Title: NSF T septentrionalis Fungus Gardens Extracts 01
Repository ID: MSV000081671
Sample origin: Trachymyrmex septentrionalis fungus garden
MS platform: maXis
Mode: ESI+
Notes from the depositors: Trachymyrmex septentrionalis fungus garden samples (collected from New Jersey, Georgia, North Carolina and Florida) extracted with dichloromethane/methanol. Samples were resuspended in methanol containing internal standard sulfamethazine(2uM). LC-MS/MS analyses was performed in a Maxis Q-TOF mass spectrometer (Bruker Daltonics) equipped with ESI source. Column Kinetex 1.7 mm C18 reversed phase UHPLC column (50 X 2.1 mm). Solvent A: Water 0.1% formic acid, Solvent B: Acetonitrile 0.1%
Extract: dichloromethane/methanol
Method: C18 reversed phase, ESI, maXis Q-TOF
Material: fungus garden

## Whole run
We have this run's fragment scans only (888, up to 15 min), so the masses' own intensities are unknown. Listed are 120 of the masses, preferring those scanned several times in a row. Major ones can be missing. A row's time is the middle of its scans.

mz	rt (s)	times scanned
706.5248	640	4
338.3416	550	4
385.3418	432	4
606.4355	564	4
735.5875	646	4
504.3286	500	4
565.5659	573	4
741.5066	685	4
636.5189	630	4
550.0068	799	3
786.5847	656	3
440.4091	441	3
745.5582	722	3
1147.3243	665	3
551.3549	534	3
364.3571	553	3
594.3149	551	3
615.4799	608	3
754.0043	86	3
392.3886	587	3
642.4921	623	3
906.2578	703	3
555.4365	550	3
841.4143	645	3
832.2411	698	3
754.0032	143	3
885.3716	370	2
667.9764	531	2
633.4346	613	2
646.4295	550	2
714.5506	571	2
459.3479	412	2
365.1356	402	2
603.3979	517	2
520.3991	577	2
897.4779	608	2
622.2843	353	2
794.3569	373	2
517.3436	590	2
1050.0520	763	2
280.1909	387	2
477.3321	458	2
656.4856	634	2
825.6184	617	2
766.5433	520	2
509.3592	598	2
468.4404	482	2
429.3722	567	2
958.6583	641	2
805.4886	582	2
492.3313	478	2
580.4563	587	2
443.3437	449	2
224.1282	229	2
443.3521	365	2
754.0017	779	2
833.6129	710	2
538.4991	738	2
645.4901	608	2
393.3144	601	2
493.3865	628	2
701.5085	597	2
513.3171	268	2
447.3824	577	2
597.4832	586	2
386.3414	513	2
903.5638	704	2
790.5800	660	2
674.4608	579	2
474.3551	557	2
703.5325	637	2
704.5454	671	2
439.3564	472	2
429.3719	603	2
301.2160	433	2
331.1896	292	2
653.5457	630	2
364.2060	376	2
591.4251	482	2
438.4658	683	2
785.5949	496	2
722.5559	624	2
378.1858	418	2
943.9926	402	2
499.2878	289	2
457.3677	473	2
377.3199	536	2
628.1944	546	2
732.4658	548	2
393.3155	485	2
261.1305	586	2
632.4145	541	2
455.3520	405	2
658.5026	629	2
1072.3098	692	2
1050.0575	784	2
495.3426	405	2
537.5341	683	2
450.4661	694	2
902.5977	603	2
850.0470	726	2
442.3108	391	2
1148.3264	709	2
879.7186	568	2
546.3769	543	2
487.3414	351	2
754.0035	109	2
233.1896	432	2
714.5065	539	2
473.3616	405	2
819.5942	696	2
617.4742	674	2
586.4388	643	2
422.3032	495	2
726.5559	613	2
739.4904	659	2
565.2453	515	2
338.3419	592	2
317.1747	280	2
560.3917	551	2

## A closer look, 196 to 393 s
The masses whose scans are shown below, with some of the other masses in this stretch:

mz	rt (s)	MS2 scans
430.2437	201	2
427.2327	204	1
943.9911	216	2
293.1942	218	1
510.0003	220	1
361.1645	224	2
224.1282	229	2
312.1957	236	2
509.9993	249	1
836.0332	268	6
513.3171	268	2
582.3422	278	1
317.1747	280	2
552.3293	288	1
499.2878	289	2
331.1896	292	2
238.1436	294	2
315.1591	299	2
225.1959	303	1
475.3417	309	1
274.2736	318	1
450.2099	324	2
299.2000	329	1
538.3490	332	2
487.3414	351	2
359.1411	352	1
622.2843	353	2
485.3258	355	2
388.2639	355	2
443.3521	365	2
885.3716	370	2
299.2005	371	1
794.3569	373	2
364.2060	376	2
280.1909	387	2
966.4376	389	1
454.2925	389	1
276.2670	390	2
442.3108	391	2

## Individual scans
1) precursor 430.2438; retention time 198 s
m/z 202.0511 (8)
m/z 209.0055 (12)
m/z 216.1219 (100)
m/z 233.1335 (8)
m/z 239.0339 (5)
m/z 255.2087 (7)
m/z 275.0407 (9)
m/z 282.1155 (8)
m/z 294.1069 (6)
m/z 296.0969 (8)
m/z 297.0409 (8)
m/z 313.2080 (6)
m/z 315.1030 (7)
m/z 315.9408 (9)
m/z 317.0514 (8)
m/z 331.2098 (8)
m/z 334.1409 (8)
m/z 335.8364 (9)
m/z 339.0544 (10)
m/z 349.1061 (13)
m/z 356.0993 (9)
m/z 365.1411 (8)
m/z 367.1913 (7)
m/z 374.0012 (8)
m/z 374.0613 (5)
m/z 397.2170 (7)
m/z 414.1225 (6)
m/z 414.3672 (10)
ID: [M+H]+ of C21H35NO8; best candidate, uncertain: COC(=O)CCC(=O)OCCN1C(C)(C)CC(OC(=O)CCC(=O)OC)CC1(C)C. This scan alone may not settle the call.
Possible structures for C21H35NO8 [M+H]+ (probability): COC(=O)CCC(=O)OCCN1C(C)(C)CC(OC(=O)CCC(=O)OC)CC1(C)C: 57%; something else: 43%
Annotated peaks: 331.2098: C17H31O6+ (C4H5NO2 lost); 216.1219: C10H18NO4+

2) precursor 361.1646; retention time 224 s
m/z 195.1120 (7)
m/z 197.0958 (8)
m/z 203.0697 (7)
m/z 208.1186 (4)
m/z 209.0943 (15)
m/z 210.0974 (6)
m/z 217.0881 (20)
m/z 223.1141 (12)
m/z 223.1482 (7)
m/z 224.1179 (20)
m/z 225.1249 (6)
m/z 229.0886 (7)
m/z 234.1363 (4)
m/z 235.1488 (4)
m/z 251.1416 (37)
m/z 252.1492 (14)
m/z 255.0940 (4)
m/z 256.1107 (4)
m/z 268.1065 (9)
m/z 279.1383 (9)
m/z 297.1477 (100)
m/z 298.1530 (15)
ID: Likely formula C20H24O6 ([M+H]+, ion C20H25O6+). This scan alone may not settle the call.
Annotated peaks: 297.1477: C19H21O3+ (CH2O2 + H2O lost); 279.1383: C19H19O2+; 251.1416: C18H19O+; 235.1488: C18H19+; 223.1482: C17H19+; 203.0697: C12H11O3+; 197.0958: C14H13O+

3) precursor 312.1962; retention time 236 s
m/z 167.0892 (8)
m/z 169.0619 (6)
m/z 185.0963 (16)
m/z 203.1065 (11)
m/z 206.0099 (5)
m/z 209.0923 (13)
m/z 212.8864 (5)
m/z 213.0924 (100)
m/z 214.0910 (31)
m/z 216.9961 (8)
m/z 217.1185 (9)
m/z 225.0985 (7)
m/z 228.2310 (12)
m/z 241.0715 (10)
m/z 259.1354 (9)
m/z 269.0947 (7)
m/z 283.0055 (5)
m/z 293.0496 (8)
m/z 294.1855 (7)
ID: Ion formula probably C20H26NO2+. This scan alone may not settle the call.

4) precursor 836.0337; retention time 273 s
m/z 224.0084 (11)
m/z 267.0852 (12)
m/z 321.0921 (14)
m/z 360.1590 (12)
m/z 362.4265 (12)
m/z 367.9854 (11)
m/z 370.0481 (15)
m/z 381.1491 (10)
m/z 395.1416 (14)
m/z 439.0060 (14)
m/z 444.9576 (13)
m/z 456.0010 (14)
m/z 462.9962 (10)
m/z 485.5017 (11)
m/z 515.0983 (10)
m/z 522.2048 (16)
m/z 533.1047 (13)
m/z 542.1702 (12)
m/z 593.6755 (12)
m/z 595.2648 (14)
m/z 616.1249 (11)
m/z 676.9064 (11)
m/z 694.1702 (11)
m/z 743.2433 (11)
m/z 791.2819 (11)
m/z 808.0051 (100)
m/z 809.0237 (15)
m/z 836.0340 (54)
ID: Neutral losses: HCN to 809.0237, C2H4 to 808.0051.

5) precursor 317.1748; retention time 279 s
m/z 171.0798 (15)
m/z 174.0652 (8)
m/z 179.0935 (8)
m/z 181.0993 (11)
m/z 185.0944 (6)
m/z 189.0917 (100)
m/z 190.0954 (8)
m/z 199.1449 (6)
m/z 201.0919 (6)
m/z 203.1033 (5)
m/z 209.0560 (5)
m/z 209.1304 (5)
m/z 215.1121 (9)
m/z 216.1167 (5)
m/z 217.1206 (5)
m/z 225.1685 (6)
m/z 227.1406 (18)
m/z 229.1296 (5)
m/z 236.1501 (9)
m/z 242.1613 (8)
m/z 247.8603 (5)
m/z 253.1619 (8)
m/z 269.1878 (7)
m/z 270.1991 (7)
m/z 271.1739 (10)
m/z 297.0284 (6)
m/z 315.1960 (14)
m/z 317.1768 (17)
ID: Composition C19H25O4+; not identified further.
Annotated peaks: 317.1768: C19H25O4+ precursor; 189.0917: C12H13O2+; 171.0798: C12H11O+

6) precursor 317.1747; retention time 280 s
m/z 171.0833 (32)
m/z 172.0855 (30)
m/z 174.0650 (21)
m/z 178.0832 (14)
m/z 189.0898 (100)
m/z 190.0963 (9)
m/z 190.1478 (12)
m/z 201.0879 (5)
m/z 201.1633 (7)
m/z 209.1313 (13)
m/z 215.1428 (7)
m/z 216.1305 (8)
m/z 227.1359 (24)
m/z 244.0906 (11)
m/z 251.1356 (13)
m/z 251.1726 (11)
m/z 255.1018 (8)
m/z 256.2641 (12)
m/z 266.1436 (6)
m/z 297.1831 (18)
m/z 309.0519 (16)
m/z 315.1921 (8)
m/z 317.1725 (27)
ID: Ion formula probably C19H25O4+. Much of the strong signal is not assigned to this ion.

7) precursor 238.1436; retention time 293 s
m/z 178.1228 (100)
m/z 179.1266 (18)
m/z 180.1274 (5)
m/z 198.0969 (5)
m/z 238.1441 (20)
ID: Ion formula probably C13H20NO3+.
Annotated peaks: 238.1441: C13H20NO3+ precursor; 178.1228: C11H16NO+ (C2H4O2 lost)

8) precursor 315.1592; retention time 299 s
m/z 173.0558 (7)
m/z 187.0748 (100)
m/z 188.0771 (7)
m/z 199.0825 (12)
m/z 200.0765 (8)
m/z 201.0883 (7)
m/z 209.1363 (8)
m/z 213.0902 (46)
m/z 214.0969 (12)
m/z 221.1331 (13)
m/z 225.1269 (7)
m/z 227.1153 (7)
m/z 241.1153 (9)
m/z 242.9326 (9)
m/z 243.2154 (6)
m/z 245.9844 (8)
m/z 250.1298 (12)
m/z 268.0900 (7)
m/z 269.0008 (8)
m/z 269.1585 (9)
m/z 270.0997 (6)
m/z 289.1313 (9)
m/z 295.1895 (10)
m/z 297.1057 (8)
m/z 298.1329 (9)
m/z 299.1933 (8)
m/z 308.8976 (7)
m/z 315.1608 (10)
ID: Likely formula C19H22O4 ([M+H]+, ion C19H23O4+).
Annotated peaks: 315.1608: C19H23O4+ precursor; 225.1269: C16H17O+ (C3H6O3 lost); 221.1331: C17H17+ (C2H6O4 lost); 213.0902: C14H13O2+; 187.0748: C12H11O2+

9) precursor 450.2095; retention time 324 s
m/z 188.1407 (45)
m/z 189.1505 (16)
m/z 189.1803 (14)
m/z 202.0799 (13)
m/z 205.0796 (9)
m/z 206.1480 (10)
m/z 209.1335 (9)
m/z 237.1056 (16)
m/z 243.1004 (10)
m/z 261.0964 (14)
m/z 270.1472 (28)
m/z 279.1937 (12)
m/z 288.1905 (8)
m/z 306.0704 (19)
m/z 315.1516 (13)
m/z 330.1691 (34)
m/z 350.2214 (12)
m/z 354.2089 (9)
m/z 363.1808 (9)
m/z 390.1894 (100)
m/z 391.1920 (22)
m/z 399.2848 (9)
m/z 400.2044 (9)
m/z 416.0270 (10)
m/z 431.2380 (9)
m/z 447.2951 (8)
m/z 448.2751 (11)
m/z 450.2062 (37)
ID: Neutral losses: C2H4O2 to 390.1894, C6H12O6 to 270.1472.

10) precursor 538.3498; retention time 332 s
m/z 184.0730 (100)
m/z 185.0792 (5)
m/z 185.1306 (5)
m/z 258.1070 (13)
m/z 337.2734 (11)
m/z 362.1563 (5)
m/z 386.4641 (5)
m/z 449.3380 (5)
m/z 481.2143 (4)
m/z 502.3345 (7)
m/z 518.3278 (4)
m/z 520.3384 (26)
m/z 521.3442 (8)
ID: Likely the lipid LPC 18:1;O (C26H52NO8P, [M+H]+).
Annotated peaks: 520.3384: C26H51NO7P+ (H2O lost); 449.3380: C24H50O5P+ (C2H3NO3 lost); 337.2734: C21H37O3+; 184.0730: C5H15NO4P+

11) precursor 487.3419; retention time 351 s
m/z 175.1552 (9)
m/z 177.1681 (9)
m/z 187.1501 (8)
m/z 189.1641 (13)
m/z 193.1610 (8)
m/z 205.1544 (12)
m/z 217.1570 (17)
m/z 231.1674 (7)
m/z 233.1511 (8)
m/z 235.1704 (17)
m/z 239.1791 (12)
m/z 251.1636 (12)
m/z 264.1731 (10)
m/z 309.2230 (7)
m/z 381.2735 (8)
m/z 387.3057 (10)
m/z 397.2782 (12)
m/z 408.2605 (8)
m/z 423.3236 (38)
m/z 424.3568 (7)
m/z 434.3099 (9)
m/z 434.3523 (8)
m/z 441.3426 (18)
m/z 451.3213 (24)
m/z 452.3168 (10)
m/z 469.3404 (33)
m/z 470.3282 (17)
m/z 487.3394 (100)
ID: Composition C30H47O5+; not identified further.

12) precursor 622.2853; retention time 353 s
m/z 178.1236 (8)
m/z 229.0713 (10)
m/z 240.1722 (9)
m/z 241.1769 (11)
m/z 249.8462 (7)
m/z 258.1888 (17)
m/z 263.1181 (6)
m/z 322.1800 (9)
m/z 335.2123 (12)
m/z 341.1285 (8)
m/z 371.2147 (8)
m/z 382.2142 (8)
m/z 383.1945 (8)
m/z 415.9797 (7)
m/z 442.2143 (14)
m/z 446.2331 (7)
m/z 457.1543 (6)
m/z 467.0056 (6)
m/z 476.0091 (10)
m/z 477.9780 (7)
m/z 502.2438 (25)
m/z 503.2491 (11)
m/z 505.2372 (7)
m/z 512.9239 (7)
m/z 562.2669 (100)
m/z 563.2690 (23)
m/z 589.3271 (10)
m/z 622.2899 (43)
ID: Ion formula probably C29H45NNaO12+. This scan alone may not settle the call.
Annotated peaks: 622.2899: C29H45NNaO12+ precursor; 562.2669: C29H40NO10+; 502.2438: C27H36NO8+; 446.2331: C28H32NO4+; 322.1800: C21H24NO2+; 241.1769: C12H26NaO3+; 240.1722: C15H23NNa+; 229.0713: C10H13O6+

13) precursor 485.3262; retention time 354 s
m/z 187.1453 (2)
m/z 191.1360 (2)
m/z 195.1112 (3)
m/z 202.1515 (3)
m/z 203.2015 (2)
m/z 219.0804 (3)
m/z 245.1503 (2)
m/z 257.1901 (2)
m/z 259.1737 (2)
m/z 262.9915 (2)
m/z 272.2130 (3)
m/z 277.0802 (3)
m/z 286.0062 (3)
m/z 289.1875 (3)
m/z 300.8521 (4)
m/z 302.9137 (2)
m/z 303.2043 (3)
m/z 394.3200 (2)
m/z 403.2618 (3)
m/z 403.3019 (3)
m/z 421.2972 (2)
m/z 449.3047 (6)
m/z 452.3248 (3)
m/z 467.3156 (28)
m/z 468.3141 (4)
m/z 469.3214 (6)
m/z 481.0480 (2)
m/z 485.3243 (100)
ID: Composition C30H45O5+; not identified further.
Annotated peaks: 485.3243: C30H45O5+ precursor; 467.3156: C30H43O4+ (H2O lost); 449.3047: C30H41O3+ (2 H2O lost); 403.2618: C28H35O2+; 257.1901: C18H25O+; 219.0804: C16H11O+

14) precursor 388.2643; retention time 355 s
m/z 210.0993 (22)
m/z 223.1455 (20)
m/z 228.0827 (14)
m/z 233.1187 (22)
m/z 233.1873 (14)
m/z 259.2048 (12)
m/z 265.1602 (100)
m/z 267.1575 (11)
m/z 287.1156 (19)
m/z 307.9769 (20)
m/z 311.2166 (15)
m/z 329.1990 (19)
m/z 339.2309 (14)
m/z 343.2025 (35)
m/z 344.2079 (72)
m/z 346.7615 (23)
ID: Ion formula probably C27H34NO+. This scan alone may not settle the call.

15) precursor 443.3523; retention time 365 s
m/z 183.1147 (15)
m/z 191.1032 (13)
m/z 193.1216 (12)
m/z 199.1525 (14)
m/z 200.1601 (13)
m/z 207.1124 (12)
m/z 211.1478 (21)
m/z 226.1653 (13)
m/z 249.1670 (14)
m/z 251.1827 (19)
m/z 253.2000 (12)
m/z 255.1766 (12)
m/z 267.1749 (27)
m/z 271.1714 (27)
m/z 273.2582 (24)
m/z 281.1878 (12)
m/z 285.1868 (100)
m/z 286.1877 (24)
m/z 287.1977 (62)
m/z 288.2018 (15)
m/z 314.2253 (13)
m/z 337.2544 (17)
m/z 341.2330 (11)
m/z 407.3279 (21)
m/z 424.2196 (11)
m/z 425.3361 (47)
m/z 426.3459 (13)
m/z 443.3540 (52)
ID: Ion formula probably C29H47O3+.

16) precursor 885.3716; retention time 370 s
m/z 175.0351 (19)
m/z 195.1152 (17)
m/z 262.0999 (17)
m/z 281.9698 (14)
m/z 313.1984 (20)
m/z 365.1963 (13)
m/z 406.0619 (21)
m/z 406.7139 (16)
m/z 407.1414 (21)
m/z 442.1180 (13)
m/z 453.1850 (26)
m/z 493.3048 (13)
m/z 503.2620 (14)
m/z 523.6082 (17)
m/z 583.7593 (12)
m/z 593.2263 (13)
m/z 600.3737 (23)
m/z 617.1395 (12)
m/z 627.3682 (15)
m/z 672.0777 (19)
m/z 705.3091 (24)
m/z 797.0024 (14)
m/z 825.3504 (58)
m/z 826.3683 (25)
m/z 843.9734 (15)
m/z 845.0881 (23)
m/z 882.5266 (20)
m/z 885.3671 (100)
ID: Neutral losses: C2H4O2 to 825.3504, C6H12O6 to 705.3091.

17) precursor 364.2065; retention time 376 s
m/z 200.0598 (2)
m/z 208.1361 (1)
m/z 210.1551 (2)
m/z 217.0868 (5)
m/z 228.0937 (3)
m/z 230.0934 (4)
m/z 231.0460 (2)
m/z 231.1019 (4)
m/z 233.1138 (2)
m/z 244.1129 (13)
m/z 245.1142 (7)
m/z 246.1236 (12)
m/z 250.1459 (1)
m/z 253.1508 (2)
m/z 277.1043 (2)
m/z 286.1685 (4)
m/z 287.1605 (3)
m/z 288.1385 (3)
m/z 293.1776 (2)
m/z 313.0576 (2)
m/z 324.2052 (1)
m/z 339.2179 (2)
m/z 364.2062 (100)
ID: Ion formula probably C27H26N+. This scan alone may not settle the call.

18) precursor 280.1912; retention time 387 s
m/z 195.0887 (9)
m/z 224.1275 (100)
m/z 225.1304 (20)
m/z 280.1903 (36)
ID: Likely formula C16H25NO3 ([M+H]+, ion C16H26NO3+). This scan alone may not settle the call.
Annotated peaks: 280.1903: C16H26NO3+ precursor; 224.1275: C12H18NO3+ (C4H8 lost)

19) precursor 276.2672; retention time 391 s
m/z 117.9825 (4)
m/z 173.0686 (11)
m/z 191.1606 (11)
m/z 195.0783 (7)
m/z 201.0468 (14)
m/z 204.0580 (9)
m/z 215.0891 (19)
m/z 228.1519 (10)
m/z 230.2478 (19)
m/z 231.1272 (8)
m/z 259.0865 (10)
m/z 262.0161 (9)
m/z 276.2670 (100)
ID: Ion formula probably C19H34N+. May be an in-source fragment.

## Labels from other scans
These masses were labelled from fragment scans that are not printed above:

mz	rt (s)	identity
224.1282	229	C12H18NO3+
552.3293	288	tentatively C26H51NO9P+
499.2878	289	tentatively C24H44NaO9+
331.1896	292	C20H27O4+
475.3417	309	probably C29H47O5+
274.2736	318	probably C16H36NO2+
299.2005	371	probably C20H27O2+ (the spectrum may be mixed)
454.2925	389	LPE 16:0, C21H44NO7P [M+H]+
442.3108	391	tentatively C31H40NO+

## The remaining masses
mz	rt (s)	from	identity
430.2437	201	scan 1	tentatively COC(=O)CCC(=O)OCCN1C(C)(C)CC(OC(=O)CCC(=O)OC)CC1(C)C, C21H35NO8 [M+H]+, usually a lab contaminant
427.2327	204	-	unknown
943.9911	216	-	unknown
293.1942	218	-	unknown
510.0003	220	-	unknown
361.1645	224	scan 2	probably C20H24O6 [M+H]+
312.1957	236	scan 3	tentatively C20H26NO2+
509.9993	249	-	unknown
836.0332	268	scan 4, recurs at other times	unknown (perhaps background, or a peak's tail)
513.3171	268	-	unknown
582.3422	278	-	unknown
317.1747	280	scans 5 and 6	C19H25O4+
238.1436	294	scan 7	tentatively C13H20NO3+
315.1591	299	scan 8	probably C19H22O4 [M+H]+
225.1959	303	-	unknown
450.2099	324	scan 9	unknown
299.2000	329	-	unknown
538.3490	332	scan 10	likely LPC 18:1;O, C26H52NO8P [M+H]+
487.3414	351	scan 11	probably C30H47O5+
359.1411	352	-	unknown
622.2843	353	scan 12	tentatively C29H45NNaO12+
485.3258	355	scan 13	C30H45O5+
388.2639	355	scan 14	tentatively C27H34NO+
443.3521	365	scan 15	tentatively C29H47O3+
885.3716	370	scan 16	unknown
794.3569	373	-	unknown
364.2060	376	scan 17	tentatively C27H26N+
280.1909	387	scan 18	probably C16H25NO3 [M+H]+
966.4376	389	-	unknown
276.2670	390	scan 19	tentatively C19H34N+